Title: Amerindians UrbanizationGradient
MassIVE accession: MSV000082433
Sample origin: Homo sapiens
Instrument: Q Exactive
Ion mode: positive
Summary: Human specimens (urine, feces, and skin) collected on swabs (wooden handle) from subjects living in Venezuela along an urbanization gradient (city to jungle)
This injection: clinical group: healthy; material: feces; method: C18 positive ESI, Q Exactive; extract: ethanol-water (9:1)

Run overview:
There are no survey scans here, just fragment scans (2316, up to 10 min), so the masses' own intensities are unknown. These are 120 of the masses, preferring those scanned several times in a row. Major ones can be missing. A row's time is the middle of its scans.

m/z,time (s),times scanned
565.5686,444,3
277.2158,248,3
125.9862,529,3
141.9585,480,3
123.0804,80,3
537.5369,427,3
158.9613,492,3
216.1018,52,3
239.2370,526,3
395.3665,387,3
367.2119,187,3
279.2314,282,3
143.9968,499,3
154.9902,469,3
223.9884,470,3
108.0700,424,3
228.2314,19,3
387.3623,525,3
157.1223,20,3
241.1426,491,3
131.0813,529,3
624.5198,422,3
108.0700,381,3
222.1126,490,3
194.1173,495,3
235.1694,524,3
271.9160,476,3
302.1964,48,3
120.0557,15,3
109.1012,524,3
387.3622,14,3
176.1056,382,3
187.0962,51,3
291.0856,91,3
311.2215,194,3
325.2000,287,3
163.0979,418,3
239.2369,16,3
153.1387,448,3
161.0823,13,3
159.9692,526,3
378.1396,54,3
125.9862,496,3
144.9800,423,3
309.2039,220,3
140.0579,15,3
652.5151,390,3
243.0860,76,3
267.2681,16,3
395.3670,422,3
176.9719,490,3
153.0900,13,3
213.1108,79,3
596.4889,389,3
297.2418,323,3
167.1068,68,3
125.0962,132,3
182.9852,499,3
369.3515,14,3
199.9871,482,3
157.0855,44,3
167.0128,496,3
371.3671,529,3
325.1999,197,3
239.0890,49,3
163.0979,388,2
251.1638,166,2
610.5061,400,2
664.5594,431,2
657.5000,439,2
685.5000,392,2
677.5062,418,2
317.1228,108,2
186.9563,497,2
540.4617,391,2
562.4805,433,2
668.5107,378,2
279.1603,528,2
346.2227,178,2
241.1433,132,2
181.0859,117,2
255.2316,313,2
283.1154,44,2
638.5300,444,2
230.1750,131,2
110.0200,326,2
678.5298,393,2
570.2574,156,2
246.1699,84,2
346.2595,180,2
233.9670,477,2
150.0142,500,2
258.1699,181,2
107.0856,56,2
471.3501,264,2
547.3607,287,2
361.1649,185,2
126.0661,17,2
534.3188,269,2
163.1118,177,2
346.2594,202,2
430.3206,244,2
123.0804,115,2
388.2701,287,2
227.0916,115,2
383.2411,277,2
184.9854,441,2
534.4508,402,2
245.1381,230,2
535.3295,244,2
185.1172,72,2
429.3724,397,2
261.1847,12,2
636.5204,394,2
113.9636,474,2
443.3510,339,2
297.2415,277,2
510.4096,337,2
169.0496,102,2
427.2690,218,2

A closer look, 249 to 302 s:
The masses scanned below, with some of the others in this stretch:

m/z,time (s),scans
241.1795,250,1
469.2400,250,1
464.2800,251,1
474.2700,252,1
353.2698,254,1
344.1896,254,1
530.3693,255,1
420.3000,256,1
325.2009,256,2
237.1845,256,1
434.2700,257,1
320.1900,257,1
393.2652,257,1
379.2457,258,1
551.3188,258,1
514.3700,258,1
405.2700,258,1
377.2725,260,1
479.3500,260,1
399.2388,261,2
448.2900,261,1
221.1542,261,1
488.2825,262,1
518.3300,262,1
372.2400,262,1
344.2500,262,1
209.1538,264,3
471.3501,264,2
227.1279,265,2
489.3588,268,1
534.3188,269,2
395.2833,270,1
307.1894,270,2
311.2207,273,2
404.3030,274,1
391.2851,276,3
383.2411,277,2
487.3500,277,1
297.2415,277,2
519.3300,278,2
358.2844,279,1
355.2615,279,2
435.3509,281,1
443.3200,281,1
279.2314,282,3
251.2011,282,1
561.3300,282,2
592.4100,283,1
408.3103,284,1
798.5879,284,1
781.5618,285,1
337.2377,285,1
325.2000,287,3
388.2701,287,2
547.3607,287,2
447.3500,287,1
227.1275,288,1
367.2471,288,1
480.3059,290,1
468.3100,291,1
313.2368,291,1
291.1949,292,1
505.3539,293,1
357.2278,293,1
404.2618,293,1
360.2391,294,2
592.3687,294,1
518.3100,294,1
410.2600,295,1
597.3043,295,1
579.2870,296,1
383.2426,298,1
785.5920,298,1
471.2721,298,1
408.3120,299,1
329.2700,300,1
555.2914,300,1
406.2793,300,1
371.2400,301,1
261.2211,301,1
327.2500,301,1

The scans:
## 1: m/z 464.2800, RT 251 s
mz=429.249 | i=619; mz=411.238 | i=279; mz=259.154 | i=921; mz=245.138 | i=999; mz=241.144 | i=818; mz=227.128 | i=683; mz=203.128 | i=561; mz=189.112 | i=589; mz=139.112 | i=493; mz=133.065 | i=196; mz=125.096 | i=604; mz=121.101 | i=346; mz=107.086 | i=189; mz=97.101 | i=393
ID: Fragments with one fitting formula: 107.086 C8H11+, 97.101 C7H13+.

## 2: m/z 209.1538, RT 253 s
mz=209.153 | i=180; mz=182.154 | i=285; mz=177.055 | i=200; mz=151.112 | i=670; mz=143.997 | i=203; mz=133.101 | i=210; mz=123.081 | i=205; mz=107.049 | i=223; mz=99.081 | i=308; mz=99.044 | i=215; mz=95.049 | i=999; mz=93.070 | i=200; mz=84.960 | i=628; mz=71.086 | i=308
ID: Ion C13H21O2+, likely [M+H]+ of C13H20O2; structure open. Estimated probability 0.79.
Peaks: 71.086: C5H11+; 93.070: C7H9+; 95.049: C6H7O+; 99.044: C5H7O2+; 99.081: C6H11O+; 107.049: C7H7O+; 151.112: C10H15O+ (C3H6O lost); 209.153: C13H21O2+ (precursor)

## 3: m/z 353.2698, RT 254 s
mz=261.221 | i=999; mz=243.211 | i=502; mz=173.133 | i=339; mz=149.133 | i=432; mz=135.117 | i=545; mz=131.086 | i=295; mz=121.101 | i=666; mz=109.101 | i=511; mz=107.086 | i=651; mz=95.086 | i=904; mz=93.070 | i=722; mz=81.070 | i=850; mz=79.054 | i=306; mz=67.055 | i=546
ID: Tentatively the lipid MG 18:3 (C21H36O4, [M+H]+). Estimated probability 0.57.
Peaks: 67.055: C5H7+; 79.054: C6H7+; 81.070: C6H9+; 93.070: C7H9+; 95.086: C7H11+; 107.086: C8H11+; 109.101: C8H13+; 131.086: C10H11+; 149.133: C11H17+; 173.133: C13H17+; 243.211: C18H27+; 261.221: C18H29O+ (C3H8O3 lost)

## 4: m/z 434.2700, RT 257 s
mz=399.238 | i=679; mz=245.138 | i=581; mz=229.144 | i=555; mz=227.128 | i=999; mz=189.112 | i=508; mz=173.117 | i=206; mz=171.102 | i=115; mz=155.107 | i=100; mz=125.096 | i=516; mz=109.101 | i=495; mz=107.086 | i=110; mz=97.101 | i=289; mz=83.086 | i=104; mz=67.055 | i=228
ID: Fragments with one fitting formula: 171.102 C9H15O3+, 109.101 C8H13+, 107.086 C8H11+, 97.101 C7H13+, 83.086 C6H11+, 67.055 C5H7+.

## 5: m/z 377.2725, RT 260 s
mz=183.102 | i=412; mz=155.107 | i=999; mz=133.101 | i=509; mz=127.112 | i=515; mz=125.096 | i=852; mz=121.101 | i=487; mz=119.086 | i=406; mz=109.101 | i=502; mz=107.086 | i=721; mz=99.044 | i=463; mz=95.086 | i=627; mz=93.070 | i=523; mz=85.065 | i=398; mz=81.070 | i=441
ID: Tentative formulas, best first: C20H41O4S+ 0.82. If right, neutral C20H40O4S, [M+H]+. Assuming C20H41O4S+: assigned product ions: 183.102 C10H15O3+, 155.107 C9H15O2+, 127.112 C8H15O+, 119.086 C9H11+, 109.101 C8H13+, 107.086 C8H11+, 99.044 C5H7O2+, 95.086 C7H11+, 93.070 C7H9+, 85.065 C5H9O+, 81.070 C6H9+.

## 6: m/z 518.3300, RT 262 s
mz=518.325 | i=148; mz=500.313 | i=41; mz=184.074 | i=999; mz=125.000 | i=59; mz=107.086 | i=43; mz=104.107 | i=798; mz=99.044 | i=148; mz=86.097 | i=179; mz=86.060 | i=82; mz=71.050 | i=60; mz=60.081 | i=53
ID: Tentative formulas, best first: C30H48NO4S+ 0.37. Fragments with one fitting formula: 104.107 C5H14NO+, 86.097 C5H12N+, 86.060 C4H8NO+, 71.050 C4H7O+, 60.081 C3H10N+.

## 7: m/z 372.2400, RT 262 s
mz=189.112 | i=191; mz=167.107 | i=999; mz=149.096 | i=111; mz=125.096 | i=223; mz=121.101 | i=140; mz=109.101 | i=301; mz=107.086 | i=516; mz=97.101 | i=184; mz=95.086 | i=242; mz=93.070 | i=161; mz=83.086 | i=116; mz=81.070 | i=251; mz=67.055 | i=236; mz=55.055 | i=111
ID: Ion C19H34NO6+, likely [M+NH4]+ of C19H30O6; structure open. Estimated probability 0.89.
Peaks: 55.055: C4H7+; 67.055: C5H7+; 81.070: C6H9+; 83.086: C6H11+; 93.070: C7H9+; 95.086: C7H11+; 97.101: C7H13+; 107.086: C8H11+; 109.101: C8H13+; 149.096: C10H13O+; 167.107: C10H15O2+; 189.112: C9H17O4+

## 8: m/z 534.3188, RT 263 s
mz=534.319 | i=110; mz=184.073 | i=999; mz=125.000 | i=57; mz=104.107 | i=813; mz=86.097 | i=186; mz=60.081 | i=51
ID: Probably PC 18:2, C26H48NO8P, as [M+H]+. Estimated probability 0.88.
Peaks: 60.081: C3H10N+; 86.097: C5H12N+; 104.107: C5H14NO+; 125.000: C2H6O4P+; 184.073: C5H15NO4P+; 534.319: C26H49NO8P+ (precursor)

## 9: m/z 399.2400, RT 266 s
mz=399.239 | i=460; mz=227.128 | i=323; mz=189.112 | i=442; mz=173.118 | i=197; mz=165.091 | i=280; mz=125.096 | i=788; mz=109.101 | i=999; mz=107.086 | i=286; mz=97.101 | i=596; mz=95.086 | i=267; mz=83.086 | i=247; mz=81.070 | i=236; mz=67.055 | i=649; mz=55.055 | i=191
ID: Ion C21H35O7+, likely [M+H]+ of C21H34O7; structure open. Estimated probability 0.86.
Peaks: 55.055: C4H7+; 67.055: C5H7+; 81.070: C6H9+; 83.086: C6H11+; 95.086: C7H11+; 97.101: C7H13+; 107.086: C8H11+; 109.101: C8H13+; 165.091: C10H13O2+; 173.118: C9H17O3+; 189.112: C9H17O4+; 227.128: C12H19O4+; 399.239: C21H35O7+ (precursor)

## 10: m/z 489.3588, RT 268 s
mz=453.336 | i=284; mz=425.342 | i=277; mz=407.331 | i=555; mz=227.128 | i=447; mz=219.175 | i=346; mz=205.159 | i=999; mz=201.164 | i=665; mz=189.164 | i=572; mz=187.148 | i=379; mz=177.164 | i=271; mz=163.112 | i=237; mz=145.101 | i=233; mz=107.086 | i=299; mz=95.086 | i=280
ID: [M+H]+ of C30H48O5: euscaphic acid, CC1CCC2(C(=O)O)CCC3(C)C(=CCC4C5(C)CC(O)C(O)C(C)(C)C5CCC43C)C2C1(C)O, or an isomer much like it. Estimated probability 0.90. Likely class: Prenol lipids.
Chance of each structure for C30H48O5 [M+H]+: 0.48 euscaphic acid, CC1CCC2(C(=O)O)CCC3(C)C(=CCC4C5(C)CC(O)C(O)C(C)(C)C5CCC43C)C2C1(C)O; 0.07 arjunic acid, CC1(C)CCC2(C(=O)O)CCC3(C)C(=CCC4C5(C)CC(O)C(O)C(C)(C)C5CCC43C)C2C1O; 0.04 CC(C(=O)O)C1(O)CCC2C3=CCC4C5(C)CC(O)C(O)C(C)(C)C5CCC4(C)C3(C)CCC21C; 0.04 CC1(C)CCC2(C(=O)O)CCC3(C)C(=CCC4C5(C)CC(O)C(O)C(C)(C)C5CCC43C)C2(O)C1; 0.37 other
Peaks: 95.086: C7H11+; 107.086: C8H11+; 145.101: C11H13+; 163.112: C11H15O+; 177.164: C13H21+; 187.148: C14H19+; 189.164: C14H21+; 201.164: C15H21+; 205.159: C14H21O+; 219.175: C15H23O+; 227.128: C12H19O4+; 407.331: C29H43O+; 425.342: C29H45O2+ (CH2O2 + H2O lost); 453.336: C30H45O3+ (2 H2O lost)

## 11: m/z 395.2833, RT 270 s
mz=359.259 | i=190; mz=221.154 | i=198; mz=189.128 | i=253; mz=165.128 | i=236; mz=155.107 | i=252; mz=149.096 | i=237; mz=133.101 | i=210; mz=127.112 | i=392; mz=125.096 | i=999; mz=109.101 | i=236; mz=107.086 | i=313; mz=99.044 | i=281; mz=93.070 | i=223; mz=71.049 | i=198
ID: Fragments with one fitting formula: 149.096 C10H13O+, 109.101 C8H13+, 107.086 C8H11+, 93.070 C7H9+, 71.049 C4H7O+.

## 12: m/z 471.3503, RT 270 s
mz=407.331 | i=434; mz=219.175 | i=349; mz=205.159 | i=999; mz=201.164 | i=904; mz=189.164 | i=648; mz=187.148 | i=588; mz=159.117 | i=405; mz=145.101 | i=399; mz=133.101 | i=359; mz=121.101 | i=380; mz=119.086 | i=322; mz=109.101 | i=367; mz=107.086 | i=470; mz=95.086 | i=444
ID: Elutes with scan 10, and together they fit one molecule, C30H48O5, as [M+H]+ there and [M+H-H2O]+ here. So this ion is probably C30H47O4+.
Peaks: 95.086: C7H11+; 107.086: C8H11+; 109.101: C8H13+; 119.086: C9H11+; 145.101: C11H13+; 159.117: C12H15+; 187.148: C14H19+; 189.164: C14H21+; 201.164: C15H21+; 205.159: C14H21O+; 219.175: C15H23O+; 407.331: C29H43O+ (CH2O2 + H2O lost)

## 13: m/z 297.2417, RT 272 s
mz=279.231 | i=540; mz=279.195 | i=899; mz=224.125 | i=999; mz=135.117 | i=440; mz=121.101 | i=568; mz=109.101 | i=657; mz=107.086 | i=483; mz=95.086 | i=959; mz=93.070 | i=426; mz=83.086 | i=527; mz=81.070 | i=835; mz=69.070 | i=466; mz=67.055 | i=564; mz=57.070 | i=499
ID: Ion formula C18H33O3+; adduct and structure open. Estimated probability 1.00.
Peaks: 57.070: C4H9+; 67.055: C5H7+; 69.070: C5H9+; 81.070: C6H9+; 83.086: C6H11+; 93.070: C7H9+; 95.086: C7H11+; 107.086: C8H11+; 109.101: C8H13+; 279.231: C18H31O2+ (H2O lost)

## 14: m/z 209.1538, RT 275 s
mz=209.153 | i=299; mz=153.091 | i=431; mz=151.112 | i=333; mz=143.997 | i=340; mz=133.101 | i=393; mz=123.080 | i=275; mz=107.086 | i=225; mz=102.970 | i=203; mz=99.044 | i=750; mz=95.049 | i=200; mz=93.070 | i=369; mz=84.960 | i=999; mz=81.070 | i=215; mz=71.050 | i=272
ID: Ion C13H21O2+, likely [M+H]+ of C13H20O2; structure open. Estimated probability 0.80.
Chance of each structure for C13H20O2 [M+H]+: 0.10 CC(=O)C=CC12OC1(C)CCCC2(C)C; 0.06 CC(=O)C=CC1C(C)=CC(O)CC1(C)C; 0.84 other
Peaks: 71.050: C4H7O+; 81.070: C6H9+; 93.070: C7H9+; 95.049: C6H7O+; 99.044: C5H7O2+; 107.086: C8H11+; 151.112: C10H15O+ (C3H6O lost); 153.091: C9H13O2+ (C4H8 lost); 209.153: C13H21O2+ (precursor)

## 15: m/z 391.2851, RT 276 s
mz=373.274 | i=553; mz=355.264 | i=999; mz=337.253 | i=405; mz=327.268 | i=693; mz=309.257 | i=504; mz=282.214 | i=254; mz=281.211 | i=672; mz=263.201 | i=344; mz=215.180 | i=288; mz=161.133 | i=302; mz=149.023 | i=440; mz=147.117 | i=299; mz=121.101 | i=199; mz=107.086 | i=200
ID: Likely 12-Ketolithocholic acid, CC(CCC(=O)O)C1CCC2C3CCC4CC(O)CCC4(C)C3CC(=O)C12C or a close isomer (C24H38O4, [M+H]+). Estimated probability 0.82. Likely class: Steroids and steroid derivatives.
Chance of each structure for C24H38O4 [M+H]+: 0.33 12-Ketolithocholic acid, CC(CCC(=O)O)C1CCC2C3CCC4CC(O)CCC4(C)C3CC(=O)C12C; 0.10 3beta-Hydroxy-11-oxo-5beta-cholan-24-oic Acid, CC(CCC(=O)O)C1CCC2C3CCC4CC(O)CCC4(C)C3C(=O)CC12C; 0.07 7beta-Hydroxy-12-oxo-5beta-cholan-24-oic Acid, CC(CCC(=O)O)C1CCC2C3C(O)CC4CCCCC4(C)C3CC(=O)C12C; 0.07 CC(CCC(=O)O)C1CCC2C3CCC4CCCCC4(C)C3C(=O)C(O)C12C; 0.05 CC12CCC3C(CCC4CC(OC=O)CCC43C)C1CCC2CCCC(=O)O; 0.38 other
Peaks: 107.086: C8H11+; 149.023: C8H5O3+; 161.133: C12H17+; 215.180: C16H23+; 263.201: C17H27O2+; 281.211: C17H29O3+; 309.257: C23H33+; 327.268: C23H35O+ (CH2O2 + H2O lost); 337.253: C24H33O+ (3 H2O lost); 355.264: C24H35O2+ (2 H2O lost); 373.274: C24H37O3+ (H2O lost)

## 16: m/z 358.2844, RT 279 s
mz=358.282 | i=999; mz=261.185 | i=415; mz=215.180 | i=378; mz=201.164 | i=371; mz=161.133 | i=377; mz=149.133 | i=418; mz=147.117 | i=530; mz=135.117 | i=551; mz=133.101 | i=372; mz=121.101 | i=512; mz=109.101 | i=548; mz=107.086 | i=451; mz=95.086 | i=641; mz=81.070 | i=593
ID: Tentative formulas, best first: C22H36N3O+ 0.26. Fragments with one fitting formula: 161.133 C12H17+, 149.133 C11H17+, 109.101 C8H13+, 107.086 C8H11+, 95.086 C7H11+, 81.070 C6H9+.

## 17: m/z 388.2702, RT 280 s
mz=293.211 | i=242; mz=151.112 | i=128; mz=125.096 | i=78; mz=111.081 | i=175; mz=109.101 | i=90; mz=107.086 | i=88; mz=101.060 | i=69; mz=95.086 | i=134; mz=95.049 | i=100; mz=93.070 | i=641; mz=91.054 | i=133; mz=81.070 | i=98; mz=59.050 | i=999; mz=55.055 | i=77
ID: Ion C20H38NO6+, likely [M+NH4]+ of C20H34O6; structure open. Estimated probability 0.83.
Peaks: 55.055: C4H7+; 59.050: C3H7O+; 81.070: C6H9+; 91.054: C7H7+; 93.070: C7H9+; 95.049: C6H7O+; 95.086: C7H11+; 101.060: C5H9O2+; 107.086: C8H11+; 109.101: C8H13+; 111.081: C7H11O+; 151.112: C10H15O+; 293.211: C18H29O3+

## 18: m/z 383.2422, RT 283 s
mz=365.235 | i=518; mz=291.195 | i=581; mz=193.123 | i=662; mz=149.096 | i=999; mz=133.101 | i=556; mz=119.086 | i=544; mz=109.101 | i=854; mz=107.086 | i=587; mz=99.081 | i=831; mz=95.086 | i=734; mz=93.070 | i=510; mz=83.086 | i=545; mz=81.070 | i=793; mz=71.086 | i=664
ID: Tentative composition C21H35O6+. This scan alone may not settle the call. Estimated probability 0.79.
Peaks: 71.086: C5H11+; 81.070: C6H9+; 83.086: C6H11+; 93.070: C7H9+; 95.086: C7H11+; 99.081: C6H11O+; 107.086: C8H11+; 109.101: C8H13+; 119.086: C9H11+; 149.096: C10H13O+; 193.123: C12H17O2+; 291.195: C18H27O3+ (C3H8O3 lost)

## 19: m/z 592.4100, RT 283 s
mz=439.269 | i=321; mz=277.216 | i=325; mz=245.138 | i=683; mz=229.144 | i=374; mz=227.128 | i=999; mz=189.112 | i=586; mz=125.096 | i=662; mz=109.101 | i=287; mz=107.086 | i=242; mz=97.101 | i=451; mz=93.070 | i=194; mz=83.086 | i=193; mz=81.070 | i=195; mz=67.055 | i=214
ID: Tentative formulas, best first: C36H54N3O4+ 0.10. Fragments with one fitting formula: 109.101 C8H13+, 107.086 C8H11+, 97.101 C7H13+, 93.070 C7H9+, 83.086 C6H11+, 81.070 C6H9+, 67.055 C5H7+.

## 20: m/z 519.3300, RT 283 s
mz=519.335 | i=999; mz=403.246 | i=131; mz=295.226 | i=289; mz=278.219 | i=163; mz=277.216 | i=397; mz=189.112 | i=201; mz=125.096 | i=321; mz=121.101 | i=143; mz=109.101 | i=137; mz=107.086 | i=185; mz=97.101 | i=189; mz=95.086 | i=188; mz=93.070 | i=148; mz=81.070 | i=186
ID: Tentative formulas, best first: C30H47O7+ 0.35. Fragments with one fitting formula: 109.101 C8H13+, 107.086 C8H11+, 97.101 C7H13+, 95.086 C7H11+, 93.070 C7H9+, 81.070 C6H9+.

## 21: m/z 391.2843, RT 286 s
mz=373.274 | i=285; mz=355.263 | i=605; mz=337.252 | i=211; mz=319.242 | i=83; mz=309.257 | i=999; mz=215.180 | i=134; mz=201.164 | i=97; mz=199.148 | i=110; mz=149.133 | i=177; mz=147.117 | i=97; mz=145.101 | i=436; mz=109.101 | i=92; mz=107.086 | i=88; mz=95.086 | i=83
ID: Putatively 12-Ketolithocholic acid (C24H38O4, [M+H]+): CC(CCC(=O)O)C1CCC2C3CCC4CC(O)CCC4(C)C3CC(=O)C12C Regioisomers cannot be ruled out by MS2. Belongs to Lipids and lipid-like molecules / Steroids and steroid derivatives.
Peaks: 95.086: C7H11+; 107.086: C8H11+; 109.101: C8H13+; 145.101: C11H13+; 149.133: C11H17+; 199.148: C15H19+; 201.164: C15H21+; 215.180: C16H23+; 309.257: C23H33+; 319.242: C24H31+; 337.252: C24H33O+ (3 H2O lost); 355.263: C24H35O2+ (2 H2O lost); 373.274: C24H37O3+ (H2O lost)

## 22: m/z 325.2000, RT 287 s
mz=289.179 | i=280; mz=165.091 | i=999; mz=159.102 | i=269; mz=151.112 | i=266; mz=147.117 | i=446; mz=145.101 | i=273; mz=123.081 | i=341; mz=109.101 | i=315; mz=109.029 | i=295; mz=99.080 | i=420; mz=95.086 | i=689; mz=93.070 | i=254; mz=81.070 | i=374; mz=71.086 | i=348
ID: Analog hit: FA 18:2;O3 | [M+H-2H2O]+ | delta +31.9898 | +O2. 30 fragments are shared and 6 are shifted. Ion formula C18H29O5+. The scaffold is a hypothesis.
Peaks: 81.070: C6H9+; 93.070: C7H9+; 95.086: C7H11+; 109.101: C8H13+; 145.101: C11H13+; 151.112: C10H15O+; 165.091: C10H13O2+; 289.179: C18H25O3+ (2 H2O lost)

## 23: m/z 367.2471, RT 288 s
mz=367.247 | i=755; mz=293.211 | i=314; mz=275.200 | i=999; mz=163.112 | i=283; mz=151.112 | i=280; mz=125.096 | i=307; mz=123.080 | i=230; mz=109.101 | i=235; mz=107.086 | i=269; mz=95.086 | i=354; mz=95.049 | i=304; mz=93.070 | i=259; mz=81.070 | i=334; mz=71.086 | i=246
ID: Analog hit: FA 18:2;O3 | [M+H-H2O]+ | delta +56.0262 | +C3H4O. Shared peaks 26, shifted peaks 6. That gives C21H35O5+. The formula is firmer than the structure.
Peaks: 81.070: C6H9+; 93.070: C7H9+; 95.049: C6H7O+; 95.086: C7H11+; 107.086: C8H11+; 109.101: C8H13+; 151.112: C10H15O+; 163.112: C11H15O+; 275.200: C18H27O2+ (C3H8O3 lost); 293.211: C18H29O3+ (C3H6O2 lost); 367.247: C21H35O5+ (precursor)

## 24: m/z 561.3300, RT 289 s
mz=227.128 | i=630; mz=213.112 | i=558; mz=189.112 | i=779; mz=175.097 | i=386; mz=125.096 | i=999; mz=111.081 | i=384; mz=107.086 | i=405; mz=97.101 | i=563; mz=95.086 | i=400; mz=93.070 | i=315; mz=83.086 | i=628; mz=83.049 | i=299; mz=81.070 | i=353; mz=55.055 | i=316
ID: Tentative composition C28H49O11+.
Peaks: 55.055: C4H7+; 81.070: C6H9+; 83.049: C5H7O+; 83.086: C6H11+; 93.070: C7H9+; 95.086: C7H11+; 97.101: C7H13+; 107.086: C8H11+; 111.081: C7H11O+; 175.097: C8H15O4+; 189.112: C9H17O4+; 213.112: C11H17O4+; 227.128: C12H19O4+

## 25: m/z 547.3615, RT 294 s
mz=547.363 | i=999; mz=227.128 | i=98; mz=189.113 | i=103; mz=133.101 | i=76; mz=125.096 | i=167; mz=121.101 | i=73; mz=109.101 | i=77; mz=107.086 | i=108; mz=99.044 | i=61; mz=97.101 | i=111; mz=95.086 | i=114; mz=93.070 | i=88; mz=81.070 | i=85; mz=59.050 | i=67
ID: Ion C30H52NaO7+, likely [M+Na]+ of C30H52O7; structure open. This ion alone may not settle the call. Estimated probability 0.83.
Peaks: 59.050: C3H7O+; 81.070: C6H9+; 93.070: C7H9+; 95.086: C7H11+; 97.101: C7H13+; 99.044: C5H7O2+; 107.086: C8H11+; 109.101: C8H13+; 189.113: C9H17O4+; 227.128: C12H19O4+; 547.363: C30H52NaO7+ (precursor)

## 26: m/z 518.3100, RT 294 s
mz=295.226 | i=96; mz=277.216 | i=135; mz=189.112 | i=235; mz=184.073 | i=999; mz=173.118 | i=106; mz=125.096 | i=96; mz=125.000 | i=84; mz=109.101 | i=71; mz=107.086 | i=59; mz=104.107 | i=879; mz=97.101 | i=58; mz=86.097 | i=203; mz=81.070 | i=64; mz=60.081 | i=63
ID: Tentative formulas, best first: C29H44NO7+ 0.59. Assuming C29H44NO7+: fragment formulas: 295.226 C18H31O3+, 277.216 C18H29O2+, 189.112 C9H17O4+, 173.118 C9H17O3+, 109.101 C8H13+, 107.086 C8H11+, 97.101 C7H13+, 81.070 C6H9+.

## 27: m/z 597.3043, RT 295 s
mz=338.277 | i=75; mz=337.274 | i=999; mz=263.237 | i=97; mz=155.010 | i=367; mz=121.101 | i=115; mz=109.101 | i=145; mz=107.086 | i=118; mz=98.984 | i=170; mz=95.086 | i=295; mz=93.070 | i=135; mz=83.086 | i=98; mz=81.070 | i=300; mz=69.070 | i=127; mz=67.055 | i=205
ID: Tentatively the lipid LPI 18:2 (C27H49O12P, [M+H]+). Estimated probability 0.63.
Peaks: 67.055: C5H7+; 69.070: C5H9+; 81.070: C6H9+; 83.086: C6H11+; 93.070: C7H9+; 95.086: C7H11+; 98.984: H4O4P+; 107.086: C8H11+; 109.101: C8H13+; 155.010: C3H8O5P+; 263.237: C18H31O+; 337.274: C21H37O3+

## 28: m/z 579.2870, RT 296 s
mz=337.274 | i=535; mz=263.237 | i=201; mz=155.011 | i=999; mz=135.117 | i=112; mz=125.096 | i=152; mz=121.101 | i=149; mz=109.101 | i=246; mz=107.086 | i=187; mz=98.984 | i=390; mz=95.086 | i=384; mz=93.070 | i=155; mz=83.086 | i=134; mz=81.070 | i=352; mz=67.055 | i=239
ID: Tentative formulas, best first: C34H44O6P+ 0.18. Fragments with one fitting formula: 109.101 C8H13+, 107.086 C8H11+, 95.086 C7H11+, 93.070 C7H9+, 83.086 C6H11+, 81.070 C6H9+, 67.055 C5H7+.

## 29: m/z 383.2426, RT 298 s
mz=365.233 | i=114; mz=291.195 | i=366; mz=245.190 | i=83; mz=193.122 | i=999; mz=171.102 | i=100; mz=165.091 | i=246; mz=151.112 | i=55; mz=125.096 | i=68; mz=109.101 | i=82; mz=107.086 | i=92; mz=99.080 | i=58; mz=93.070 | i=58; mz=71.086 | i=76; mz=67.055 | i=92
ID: Tentative composition C21H35O6+. This scan alone may not settle the call. Estimated probability 0.76.
Peaks: 67.055: C5H7+; 71.086: C5H11+; 93.070: C7H9+; 99.080: C6H11O+; 107.086: C8H11+; 109.101: C8H13+; 151.112: C10H15O+; 165.091: C10H13O2+; 171.102: C9H15O3+; 193.122: C12H17O2+; 245.190: C17H25O+; 291.195: C18H27O3+ (C3H8O3 lost); 365.233: C21H33O5+ (H2O lost)

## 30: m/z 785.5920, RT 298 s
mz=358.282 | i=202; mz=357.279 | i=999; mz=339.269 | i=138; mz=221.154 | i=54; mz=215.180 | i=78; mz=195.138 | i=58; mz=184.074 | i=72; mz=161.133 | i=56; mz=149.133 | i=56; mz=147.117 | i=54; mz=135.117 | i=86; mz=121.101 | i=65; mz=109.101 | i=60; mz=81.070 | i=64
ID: Ion formula C48H81O8+; adduct and structure open. Estimated probability 1.00. Likely class: Steroids and steroid derivatives.
Peaks: 81.070: C6H9+; 109.101: C8H13+; 149.133: C11H17+; 161.133: C12H17+; 195.138: C12H19O2+; 215.180: C16H23+; 221.154: C14H21O2+; 339.269: C24H35O+; 357.279: C24H37O2+

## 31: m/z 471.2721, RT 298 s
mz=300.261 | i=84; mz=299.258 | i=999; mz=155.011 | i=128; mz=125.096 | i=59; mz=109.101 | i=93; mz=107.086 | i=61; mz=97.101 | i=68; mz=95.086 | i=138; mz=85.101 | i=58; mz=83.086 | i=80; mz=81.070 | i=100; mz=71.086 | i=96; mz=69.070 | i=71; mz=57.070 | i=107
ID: [M+H]+ of LPG 15:0, C21H43O9P. Estimated probability 0.91.
Peaks: 57.070: C4H9+; 69.070: C5H9+; 71.086: C5H11+; 81.070: C6H9+; 83.086: C6H11+; 85.101: C6H13+; 95.086: C7H11+; 97.101: C7H13+; 107.086: C8H11+; 109.101: C8H13+; 155.011: C3H8O5P+; 299.258: C18H35O3+

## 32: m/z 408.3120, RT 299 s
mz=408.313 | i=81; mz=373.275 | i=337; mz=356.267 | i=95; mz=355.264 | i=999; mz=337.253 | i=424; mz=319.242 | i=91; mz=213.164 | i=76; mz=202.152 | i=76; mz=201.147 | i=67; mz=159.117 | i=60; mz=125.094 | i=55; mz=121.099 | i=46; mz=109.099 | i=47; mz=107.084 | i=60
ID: Tentative composition C24H42NO4+. This ion alone may not settle the call. Estimated probability 0.88.
Peaks: 159.117: C12H15+; 213.164: C16H21+; 319.242: C24H31+; 337.253: C24H33O+; 355.264: C24H35O2+ (2 H2O + NH3 lost); 373.275: C24H37O3+ (H2O + NH3 lost); 408.313: C24H42NO4+ (precursor)

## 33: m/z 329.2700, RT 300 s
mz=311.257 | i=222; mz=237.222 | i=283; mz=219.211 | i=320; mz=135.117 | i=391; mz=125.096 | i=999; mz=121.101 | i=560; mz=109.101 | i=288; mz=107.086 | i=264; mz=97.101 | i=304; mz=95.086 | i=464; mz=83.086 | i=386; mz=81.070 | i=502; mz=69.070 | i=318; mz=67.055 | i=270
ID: Ion C19H37O4+, likely [M+H]+ of C19H36O4; structure open. Estimated probability 0.92. Likely class: Glycerolipids.
Peaks: 67.055: C5H7+; 69.070: C5H9+; 81.070: C6H9+; 83.086: C6H11+; 95.086: C7H11+; 97.101: C7H13+; 107.086: C8H11+; 109.101: C8H13+; 219.211: C16H27+; 237.222: C16H29O+ (C3H8O3 lost); 311.257: C19H35O3+ (H2O lost)

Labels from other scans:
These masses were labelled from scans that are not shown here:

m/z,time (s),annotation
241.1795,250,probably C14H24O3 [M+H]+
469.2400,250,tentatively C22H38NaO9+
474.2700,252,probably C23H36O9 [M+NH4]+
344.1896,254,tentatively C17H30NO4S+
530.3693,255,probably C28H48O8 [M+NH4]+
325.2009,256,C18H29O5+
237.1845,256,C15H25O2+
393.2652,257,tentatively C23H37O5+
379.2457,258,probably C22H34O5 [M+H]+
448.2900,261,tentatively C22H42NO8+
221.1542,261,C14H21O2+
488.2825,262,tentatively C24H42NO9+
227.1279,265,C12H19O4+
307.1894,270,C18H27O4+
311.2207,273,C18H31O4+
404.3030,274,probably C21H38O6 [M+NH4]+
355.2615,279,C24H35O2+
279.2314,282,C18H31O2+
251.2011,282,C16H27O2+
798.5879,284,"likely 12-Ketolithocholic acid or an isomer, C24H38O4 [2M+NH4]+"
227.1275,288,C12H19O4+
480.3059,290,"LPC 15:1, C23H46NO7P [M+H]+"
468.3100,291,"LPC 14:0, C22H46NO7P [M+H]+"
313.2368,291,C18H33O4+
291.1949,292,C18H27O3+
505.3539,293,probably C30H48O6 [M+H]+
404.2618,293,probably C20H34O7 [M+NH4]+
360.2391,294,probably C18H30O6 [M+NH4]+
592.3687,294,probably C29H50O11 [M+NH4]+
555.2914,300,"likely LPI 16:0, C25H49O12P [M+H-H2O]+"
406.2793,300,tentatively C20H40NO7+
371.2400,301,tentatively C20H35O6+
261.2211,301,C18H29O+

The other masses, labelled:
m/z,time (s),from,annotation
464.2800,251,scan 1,unassigned
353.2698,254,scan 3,"tentatively MG 18:3, C21H36O4 [M+H]+"
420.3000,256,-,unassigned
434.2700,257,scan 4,unassigned
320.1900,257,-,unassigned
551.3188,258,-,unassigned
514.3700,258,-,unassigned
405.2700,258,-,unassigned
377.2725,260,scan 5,unassigned
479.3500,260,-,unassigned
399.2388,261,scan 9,probably C21H34O7 [M+H]+
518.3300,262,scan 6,unassigned
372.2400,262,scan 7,probably C19H30O6 [M+NH4]+
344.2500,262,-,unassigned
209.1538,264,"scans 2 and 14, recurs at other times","probably C13H20O2 [M+H]+ (perhaps background, or a peak's tail)"
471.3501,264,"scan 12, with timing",probably [M+H-H2O]+ of the molecule that gives 489.3588 (euscaphic acid or an isomer)
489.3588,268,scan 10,"euscaphic acid or an isomer, C30H48O5 [M+H]+"
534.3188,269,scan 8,"likely PC 18:2, C26H48NO8P [M+H]+"
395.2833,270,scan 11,unassigned
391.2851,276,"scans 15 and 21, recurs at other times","likely 12-Ketolithocholic acid or an isomer, C24H38O4 [M+H]+ (perhaps background, or a peak's tail)"
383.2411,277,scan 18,tentatively C21H35O6+
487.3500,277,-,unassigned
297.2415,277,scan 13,C18H33O3+
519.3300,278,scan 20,unassigned
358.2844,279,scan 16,unassigned
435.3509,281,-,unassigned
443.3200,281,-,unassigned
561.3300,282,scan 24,tentatively C28H49O11+
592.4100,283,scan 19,unassigned
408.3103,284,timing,probably [M+NH4]+ of the molecule that gives 798.5879 (likely 12-Ketolithocholic acid or an isomer)
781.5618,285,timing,probably [2M+H]+ of the molecule that gives 798.5879 (likely 12-Ketolithocholic acid or an isomer)
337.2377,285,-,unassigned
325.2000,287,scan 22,C18H29O5+
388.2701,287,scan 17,probably C20H34O6 [M+NH4]+
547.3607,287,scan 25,probably C30H52O7 [M+Na]+
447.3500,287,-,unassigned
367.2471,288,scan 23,C21H35O5+
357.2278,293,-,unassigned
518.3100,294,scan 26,unassigned
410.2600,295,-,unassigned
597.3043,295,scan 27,"tentatively LPI 18:2, C27H49O12P [M+H]+"
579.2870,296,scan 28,unassigned
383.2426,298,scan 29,tentatively C21H35O6+
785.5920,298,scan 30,C48H81O8+
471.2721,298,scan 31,"LPG 15:0, C21H43O9P [M+H]+"
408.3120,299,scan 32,tentatively C24H42NO4+
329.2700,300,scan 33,probably C19H36O4 [M+H]+
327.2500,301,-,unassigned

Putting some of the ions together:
- At 268 s, 2 masses probably come from one molecule, euscaphic acid or an isomer (C30H48O5): 489.3588 [M+H]+ and 471.3501 [M+H-H2O]+.
- At 284 s, 3 masses probably come from one molecule, likely 12-Ketolithocholic acid or an isomer (C24H38O4): 798.5879 [2M+NH4]+, 408.3103 [M+NH4]+ and 781.5618 [2M+H]+.